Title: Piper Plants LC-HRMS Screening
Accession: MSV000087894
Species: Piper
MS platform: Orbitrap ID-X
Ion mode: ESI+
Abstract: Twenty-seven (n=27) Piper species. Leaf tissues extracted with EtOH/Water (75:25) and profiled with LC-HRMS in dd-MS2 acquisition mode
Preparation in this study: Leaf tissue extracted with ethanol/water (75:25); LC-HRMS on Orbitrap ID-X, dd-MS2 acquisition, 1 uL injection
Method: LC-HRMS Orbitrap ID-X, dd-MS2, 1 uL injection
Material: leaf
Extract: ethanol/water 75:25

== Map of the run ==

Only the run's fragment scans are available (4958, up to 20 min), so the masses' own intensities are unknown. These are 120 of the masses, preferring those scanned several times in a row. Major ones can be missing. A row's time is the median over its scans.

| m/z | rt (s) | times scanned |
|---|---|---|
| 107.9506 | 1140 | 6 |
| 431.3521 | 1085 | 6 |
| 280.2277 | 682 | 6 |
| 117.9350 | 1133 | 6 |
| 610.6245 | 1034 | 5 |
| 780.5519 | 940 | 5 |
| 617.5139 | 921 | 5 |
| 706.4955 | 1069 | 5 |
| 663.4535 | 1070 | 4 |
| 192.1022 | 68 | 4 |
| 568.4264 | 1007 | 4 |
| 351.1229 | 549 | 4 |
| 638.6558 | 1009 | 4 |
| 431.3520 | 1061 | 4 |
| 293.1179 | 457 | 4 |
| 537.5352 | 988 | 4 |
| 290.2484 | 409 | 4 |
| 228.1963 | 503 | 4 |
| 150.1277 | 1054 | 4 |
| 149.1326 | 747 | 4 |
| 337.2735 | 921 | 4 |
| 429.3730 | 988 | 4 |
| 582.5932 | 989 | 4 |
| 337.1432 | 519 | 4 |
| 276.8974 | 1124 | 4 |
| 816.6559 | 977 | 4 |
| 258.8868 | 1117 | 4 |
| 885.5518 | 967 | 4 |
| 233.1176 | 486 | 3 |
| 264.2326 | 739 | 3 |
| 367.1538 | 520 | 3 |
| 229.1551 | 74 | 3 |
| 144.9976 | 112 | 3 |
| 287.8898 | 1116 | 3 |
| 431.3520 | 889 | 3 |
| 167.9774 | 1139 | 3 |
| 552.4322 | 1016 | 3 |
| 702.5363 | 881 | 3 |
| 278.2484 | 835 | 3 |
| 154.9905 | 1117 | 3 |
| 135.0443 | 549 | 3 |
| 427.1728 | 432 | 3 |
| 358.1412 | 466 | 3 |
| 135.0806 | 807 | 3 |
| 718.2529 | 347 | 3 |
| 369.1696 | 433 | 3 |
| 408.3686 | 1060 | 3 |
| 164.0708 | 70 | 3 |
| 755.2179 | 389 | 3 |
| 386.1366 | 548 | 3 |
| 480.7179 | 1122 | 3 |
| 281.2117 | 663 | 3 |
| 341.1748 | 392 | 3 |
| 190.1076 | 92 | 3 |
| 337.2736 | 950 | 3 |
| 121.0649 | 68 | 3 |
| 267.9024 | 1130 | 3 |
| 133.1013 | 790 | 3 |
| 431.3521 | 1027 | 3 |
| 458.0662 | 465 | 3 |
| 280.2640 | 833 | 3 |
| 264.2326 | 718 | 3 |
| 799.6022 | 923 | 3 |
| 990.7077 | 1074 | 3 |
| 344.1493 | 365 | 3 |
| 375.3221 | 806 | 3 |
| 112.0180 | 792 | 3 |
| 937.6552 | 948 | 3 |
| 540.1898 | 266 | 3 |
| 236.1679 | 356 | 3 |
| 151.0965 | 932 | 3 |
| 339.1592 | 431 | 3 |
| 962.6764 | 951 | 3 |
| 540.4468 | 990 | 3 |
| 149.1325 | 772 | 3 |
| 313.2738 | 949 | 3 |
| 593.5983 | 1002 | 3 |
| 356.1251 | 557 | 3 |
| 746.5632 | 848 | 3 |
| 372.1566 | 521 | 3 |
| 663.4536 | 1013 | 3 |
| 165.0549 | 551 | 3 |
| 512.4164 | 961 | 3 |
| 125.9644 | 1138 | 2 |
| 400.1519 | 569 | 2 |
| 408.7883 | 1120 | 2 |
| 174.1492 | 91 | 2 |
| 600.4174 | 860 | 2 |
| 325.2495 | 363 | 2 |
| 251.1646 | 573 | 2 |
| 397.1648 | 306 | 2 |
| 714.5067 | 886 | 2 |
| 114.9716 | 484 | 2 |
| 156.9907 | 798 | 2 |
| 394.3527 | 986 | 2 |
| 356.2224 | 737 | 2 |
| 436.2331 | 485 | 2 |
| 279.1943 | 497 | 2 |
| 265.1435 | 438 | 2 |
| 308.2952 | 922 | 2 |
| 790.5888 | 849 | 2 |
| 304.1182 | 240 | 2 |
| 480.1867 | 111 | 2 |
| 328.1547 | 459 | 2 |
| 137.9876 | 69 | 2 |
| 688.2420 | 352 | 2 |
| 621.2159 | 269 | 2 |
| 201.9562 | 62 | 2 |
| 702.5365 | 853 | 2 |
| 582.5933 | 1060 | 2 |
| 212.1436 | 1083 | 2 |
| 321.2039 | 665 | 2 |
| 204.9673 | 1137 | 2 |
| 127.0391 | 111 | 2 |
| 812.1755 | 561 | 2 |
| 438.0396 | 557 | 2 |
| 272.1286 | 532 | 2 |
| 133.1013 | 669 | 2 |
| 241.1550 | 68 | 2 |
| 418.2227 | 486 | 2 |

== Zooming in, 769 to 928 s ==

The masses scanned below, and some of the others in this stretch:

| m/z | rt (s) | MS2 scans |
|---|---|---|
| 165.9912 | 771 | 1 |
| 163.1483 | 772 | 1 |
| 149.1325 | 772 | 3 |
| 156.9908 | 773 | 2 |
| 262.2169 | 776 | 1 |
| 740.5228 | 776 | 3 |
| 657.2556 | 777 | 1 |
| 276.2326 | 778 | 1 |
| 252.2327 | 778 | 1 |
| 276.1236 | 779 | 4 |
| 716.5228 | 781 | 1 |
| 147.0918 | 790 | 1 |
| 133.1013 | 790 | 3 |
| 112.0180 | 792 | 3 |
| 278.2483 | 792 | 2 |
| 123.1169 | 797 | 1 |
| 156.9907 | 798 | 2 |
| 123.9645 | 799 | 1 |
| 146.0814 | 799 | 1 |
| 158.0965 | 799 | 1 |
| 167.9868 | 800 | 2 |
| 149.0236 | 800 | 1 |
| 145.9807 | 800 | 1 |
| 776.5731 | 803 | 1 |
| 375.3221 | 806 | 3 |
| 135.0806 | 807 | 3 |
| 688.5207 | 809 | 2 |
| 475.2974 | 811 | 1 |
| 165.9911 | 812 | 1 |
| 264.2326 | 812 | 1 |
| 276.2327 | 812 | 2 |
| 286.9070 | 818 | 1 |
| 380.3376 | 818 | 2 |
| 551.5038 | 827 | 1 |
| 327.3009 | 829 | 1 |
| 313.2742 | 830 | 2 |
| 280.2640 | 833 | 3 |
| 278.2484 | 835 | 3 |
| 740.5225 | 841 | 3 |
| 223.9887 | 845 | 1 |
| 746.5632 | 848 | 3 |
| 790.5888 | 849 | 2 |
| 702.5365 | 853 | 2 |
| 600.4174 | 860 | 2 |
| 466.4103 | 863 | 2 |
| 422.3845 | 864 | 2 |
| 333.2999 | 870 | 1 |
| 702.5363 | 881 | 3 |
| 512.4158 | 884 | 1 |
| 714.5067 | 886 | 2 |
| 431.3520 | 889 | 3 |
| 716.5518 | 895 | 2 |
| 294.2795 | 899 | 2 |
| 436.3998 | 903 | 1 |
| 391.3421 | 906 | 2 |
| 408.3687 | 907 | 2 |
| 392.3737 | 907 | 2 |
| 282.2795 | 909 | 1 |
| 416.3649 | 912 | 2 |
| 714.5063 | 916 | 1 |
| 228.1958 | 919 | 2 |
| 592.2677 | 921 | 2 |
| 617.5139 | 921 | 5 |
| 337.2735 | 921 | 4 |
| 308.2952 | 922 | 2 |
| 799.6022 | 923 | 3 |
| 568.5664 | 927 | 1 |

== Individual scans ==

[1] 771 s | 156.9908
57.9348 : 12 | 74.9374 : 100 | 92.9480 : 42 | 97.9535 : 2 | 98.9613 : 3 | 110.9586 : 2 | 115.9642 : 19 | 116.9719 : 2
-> Likely inorganic or metal-containing ion.

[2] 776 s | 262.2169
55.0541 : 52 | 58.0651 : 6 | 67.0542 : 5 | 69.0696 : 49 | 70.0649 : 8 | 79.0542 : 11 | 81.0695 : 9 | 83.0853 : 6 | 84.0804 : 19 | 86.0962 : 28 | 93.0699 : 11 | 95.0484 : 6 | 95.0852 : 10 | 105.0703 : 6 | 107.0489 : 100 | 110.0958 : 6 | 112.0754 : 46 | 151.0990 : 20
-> Tentatively the lipid FA 12:3 amide of piperidine (C17H27NO, [M+H]+).

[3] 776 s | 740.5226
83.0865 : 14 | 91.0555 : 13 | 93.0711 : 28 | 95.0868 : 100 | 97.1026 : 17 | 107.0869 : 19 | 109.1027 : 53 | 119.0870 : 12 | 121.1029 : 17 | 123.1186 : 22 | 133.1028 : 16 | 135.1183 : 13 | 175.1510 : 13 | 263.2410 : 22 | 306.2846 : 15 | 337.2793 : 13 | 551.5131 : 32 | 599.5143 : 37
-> Ion formula C41H75NO8P+; adduct and structure open.

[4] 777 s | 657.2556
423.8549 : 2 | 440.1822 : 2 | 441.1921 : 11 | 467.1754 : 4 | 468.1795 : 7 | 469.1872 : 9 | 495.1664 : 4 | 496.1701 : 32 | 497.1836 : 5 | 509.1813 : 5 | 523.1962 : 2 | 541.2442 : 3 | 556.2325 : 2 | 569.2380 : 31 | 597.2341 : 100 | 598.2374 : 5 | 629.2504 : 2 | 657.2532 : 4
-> Neutral losses: C2H4O2 to 597.2341. Ion C35H37N4O9+, likely [M+H]+ of C35H36N4O9; structure open.

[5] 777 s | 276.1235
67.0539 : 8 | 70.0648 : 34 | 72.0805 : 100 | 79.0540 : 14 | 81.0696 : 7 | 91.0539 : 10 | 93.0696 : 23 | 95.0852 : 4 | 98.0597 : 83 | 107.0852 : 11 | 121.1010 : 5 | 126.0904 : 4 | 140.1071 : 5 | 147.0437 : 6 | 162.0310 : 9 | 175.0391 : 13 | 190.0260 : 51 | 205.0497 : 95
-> [M+H]+ of C15H17NO4; a weak lead is COc1cc2c(cc1C=CC(=O)N1CCCC1)OCO2 or something close to it.
Chance of each structure for C15H17NO4 [M+H]+:
COc1cc2c(cc1C=CC(=O)N1CCCC1)OCO2 43%
not listed 57%

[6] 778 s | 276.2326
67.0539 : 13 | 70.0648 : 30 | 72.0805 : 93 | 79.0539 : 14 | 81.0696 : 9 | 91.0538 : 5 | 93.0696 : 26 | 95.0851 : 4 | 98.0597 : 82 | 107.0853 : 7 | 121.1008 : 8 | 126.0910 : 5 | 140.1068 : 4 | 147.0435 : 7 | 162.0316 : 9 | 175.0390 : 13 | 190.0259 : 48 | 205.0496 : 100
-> Ion formula C18H30NO+; adduct and structure open.

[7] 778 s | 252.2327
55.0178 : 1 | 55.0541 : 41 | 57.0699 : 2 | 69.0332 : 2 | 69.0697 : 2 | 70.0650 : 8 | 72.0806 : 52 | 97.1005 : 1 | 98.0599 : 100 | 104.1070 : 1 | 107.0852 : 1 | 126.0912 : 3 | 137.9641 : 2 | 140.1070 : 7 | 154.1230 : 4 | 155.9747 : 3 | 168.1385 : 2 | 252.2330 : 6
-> Tentatively the lipid FA 12:1 amide of pyrrolidine (C16H29NO, [M+H]+).

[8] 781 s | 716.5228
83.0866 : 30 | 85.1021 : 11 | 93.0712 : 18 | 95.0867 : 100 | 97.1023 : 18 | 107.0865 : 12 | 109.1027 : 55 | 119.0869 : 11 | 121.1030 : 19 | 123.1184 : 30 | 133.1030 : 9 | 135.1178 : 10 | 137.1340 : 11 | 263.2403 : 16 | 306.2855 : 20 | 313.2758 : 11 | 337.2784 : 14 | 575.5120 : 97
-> Ion formula C39H75NO8P+; adduct and structure open.

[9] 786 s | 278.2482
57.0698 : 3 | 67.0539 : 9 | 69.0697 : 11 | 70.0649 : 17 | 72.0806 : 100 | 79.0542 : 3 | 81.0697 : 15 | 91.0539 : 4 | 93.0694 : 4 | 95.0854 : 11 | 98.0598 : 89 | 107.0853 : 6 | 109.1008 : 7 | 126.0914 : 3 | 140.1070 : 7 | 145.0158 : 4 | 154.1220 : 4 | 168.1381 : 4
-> Probably FA 14:2 amide of pyrrolidine, C18H31NO, as [M+H]+.

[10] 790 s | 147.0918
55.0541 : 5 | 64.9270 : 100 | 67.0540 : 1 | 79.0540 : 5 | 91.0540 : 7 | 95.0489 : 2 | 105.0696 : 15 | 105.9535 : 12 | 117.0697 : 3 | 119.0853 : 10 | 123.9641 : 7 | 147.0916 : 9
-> Ion formula C9H11N2+; adduct and structure open. This scan alone may not settle the call. Much of the strong signal is not assigned to this ion.

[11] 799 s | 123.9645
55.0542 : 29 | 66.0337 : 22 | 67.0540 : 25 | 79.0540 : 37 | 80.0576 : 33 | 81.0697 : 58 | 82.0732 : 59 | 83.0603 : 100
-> No annotation.

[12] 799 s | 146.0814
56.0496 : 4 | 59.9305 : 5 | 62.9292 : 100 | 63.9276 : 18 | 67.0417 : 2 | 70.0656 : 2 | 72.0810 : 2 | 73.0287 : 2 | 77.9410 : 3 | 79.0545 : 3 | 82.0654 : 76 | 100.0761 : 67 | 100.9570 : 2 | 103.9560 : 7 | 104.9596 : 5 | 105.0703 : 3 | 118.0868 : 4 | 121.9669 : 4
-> Neutral losses: CH2O2 to 100.0761, CH2O2 + H2O to 82.0654. Tentative composition C6H12NO3+. This spectrum alone may not be enough to confirm it.
Chance of each structure for C6H11NO3 [M+H]+:
CN1CC(O)CC1C(=O)O 44%
O=C(O)C1CCC(O)CN1 5%
(4-hydroxy-1-methylpyrrolidin-2-yl) formate, CN1CC(O)CC1OC=O 3%
not listed 48%

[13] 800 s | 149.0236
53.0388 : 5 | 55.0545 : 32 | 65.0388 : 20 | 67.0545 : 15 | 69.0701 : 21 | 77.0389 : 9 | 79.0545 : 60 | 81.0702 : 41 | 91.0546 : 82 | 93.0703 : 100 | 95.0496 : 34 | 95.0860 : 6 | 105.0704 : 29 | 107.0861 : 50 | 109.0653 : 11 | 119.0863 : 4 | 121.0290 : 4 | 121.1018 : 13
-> Tentative composition C8H5O3+. Much of the strong signal is not assigned to this ion.

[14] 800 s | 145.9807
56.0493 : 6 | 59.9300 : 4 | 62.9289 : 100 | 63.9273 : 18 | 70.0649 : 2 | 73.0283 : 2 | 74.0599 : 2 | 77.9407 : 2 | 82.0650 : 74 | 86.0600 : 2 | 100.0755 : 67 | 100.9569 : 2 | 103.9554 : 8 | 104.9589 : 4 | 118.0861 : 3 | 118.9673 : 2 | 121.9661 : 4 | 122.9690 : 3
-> Likely inorganic or metal-containing ion.

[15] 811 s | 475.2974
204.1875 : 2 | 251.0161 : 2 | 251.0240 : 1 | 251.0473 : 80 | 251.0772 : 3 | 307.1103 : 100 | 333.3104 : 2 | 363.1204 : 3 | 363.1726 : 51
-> Ion formula C28H44O4P+; adduct and structure open.

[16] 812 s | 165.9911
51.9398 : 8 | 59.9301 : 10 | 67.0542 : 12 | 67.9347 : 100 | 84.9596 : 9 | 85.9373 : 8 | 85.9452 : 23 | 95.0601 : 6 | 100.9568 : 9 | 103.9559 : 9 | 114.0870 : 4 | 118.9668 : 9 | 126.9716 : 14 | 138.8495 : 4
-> Likely inorganic or metal-containing ion.

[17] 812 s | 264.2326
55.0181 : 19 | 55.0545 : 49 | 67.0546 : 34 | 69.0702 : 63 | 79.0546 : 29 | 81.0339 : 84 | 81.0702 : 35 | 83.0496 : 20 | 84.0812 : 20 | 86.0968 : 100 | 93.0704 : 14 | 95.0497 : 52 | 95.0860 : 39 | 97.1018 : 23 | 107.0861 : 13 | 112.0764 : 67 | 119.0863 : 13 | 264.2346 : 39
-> Tentatively the lipid FA 12:2 amide of piperidine (C17H29NO, [M+H]+).

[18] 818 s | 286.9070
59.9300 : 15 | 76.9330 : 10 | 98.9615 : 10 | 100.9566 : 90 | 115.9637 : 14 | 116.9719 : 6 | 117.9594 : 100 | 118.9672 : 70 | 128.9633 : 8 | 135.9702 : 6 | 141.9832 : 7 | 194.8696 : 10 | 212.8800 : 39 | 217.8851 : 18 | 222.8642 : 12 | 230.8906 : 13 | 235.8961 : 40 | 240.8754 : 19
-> Likely inorganic or metal-containing ion.

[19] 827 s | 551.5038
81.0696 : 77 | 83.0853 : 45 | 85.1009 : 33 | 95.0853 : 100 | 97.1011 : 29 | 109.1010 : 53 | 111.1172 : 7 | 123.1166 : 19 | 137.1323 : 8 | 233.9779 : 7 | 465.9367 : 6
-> Tentative composition C35H67O4+. Likely class: Glycerolipids.

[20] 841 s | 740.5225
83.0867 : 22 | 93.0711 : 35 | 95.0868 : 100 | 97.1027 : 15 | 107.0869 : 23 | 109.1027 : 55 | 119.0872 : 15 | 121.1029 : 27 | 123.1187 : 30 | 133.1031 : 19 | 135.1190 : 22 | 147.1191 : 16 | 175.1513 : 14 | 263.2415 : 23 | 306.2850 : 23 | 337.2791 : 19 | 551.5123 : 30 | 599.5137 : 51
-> Ion formula C41H75NO8P+; adduct and structure open.

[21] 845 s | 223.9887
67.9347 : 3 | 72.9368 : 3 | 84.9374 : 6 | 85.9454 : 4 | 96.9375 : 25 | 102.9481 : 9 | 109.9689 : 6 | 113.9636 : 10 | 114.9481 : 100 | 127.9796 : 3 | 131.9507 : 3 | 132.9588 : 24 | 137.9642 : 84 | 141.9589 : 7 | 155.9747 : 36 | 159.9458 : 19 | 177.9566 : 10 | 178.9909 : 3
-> Likely inorganic or metal-containing ion.

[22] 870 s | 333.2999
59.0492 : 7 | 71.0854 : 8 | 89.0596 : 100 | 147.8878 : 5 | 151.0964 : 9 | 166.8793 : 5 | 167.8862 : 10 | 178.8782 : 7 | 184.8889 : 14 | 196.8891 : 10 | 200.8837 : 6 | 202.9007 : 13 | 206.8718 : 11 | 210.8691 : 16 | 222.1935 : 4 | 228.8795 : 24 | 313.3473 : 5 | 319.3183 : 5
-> [M+H]+ of C19H40O4; a weak lead is 2-[2-(2-tridecoxyethoxy)ethoxy]ethanol, CCCCCCCCCCCCCOCCOCCOCCO or something close to it. Likely class: Organooxygen compounds.

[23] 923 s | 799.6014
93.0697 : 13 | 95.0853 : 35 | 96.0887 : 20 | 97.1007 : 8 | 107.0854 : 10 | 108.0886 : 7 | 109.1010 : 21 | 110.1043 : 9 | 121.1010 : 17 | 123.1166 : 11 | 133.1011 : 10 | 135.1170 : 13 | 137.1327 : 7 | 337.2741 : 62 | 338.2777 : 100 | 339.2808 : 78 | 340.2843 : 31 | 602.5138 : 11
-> Fragments with one fitting formula: 135.1170 C10H15+, 121.1010 C9H13+, 109.1010 C8H13+, 95.0853 C7H11+, 93.0697 C7H9+.

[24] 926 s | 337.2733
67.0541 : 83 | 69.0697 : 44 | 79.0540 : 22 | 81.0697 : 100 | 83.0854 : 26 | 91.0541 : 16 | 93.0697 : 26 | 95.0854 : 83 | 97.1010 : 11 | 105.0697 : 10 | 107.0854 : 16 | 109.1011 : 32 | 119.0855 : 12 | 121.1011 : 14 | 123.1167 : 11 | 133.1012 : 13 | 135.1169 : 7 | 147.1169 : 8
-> Tentatively the lipid MG 18:2 (C21H38O4, [M+H-H2O]+).

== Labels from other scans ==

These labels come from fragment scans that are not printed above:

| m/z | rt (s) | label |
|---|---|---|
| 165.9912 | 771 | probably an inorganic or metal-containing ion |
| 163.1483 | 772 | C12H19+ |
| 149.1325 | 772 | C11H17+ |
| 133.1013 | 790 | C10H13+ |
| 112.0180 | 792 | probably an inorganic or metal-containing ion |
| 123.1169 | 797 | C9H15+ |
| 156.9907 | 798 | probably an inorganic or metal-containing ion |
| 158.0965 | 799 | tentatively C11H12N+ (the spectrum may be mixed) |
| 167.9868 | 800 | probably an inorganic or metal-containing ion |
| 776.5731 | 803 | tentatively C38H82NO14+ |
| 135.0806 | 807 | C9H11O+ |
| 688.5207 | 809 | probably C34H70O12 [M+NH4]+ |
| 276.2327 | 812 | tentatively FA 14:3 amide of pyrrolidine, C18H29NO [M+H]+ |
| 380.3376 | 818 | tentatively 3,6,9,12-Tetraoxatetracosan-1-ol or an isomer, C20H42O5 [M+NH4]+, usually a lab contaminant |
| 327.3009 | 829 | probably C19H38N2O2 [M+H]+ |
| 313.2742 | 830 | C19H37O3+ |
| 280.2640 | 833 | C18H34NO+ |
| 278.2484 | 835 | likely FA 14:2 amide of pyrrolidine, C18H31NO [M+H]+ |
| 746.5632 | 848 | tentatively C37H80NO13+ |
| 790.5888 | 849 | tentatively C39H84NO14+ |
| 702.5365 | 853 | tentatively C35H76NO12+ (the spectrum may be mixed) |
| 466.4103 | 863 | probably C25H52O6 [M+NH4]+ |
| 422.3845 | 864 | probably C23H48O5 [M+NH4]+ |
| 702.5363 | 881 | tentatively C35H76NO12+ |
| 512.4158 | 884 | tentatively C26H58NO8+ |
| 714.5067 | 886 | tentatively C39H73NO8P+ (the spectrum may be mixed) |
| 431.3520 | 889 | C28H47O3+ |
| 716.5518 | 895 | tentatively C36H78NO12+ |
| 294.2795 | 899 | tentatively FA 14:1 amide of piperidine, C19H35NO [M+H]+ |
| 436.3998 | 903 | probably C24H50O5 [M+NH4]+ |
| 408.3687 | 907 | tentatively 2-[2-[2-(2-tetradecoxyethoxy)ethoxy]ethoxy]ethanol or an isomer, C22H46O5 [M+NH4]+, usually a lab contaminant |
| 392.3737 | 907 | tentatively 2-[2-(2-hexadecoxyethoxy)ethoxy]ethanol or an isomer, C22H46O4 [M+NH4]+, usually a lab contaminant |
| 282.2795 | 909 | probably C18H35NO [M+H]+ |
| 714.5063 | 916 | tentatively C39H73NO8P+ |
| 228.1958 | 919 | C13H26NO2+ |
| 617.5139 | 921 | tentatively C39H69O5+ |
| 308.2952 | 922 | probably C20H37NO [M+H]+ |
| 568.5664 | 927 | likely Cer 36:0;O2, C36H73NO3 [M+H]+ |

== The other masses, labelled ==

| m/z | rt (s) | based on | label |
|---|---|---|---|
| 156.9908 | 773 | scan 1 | probably an inorganic or metal-containing ion |
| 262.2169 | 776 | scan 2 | tentatively FA 12:3 amide of piperidine, C17H27NO [M+H]+ |
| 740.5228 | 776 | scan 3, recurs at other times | probably C41H75NO8P+ (perhaps background, or a peak's tail) |
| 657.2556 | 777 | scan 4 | probably C35H36N4O9 [M+H]+ |
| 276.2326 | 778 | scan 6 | C18H30NO+ |
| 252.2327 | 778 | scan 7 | tentatively FA 12:1 amide of pyrrolidine, C16H29NO [M+H]+ |
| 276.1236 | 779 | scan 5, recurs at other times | tentatively COc1cc2c(cc1C=CC(=O)N1CCCC1)OCO2 or an isomer, C15H17NO4 [M+H]+ (perhaps background, or a peak's tail) |
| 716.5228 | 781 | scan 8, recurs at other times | probably C39H75NO8P+ (perhaps background, or a peak's tail) |
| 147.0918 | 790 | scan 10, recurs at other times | probably C9H11N2+ (the spectrum may be mixed) (perhaps background, or a peak's tail) |
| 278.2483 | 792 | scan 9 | likely FA 14:2 amide of pyrrolidine, C18H31NO [M+H]+ |
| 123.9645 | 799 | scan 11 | unassigned |
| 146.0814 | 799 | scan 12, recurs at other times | tentatively C6H12NO3+ (perhaps background, or a peak's tail) |
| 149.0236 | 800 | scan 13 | tentatively C8H5O3+ (the spectrum may be mixed) |
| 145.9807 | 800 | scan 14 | probably an inorganic or metal-containing ion |
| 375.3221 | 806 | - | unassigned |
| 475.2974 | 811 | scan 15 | C28H44O4P+ |
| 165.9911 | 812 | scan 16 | probably an inorganic or metal-containing ion |
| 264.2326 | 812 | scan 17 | tentatively FA 12:2 amide of piperidine, C17H29NO [M+H]+ |
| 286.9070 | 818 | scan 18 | probably an inorganic or metal-containing ion |
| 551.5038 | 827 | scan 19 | tentatively C35H67O4+ |
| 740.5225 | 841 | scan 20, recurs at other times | probably C41H75NO8P+ (perhaps background, or a peak's tail) |
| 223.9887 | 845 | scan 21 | probably an inorganic or metal-containing ion |
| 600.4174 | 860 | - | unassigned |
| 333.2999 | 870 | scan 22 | tentatively 2-[2-(2-tridecoxyethoxy)ethoxy]ethanol or an isomer, C19H40O4 [M+H]+, usually a lab contaminant |
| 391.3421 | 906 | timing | probably [M+H]+ of the molecule that gives 408.3687 (C22H46O5), usually a lab contaminant |
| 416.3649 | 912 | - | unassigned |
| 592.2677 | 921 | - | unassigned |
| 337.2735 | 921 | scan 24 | tentatively MG 18:2, C21H38O4 [M+H-H2O]+ |
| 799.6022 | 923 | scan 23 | unassigned |

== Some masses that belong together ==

- At 907 s, 2 masses probably come from one molecule, tentatively 2-[2-[2-(2-tetradecoxyethoxy)ethoxy]ethoxy]ethanol or an isomer (C22H46O5), usually a lab contaminant: 408.3687 [M+NH4]+ and 391.3421 [M+H]+.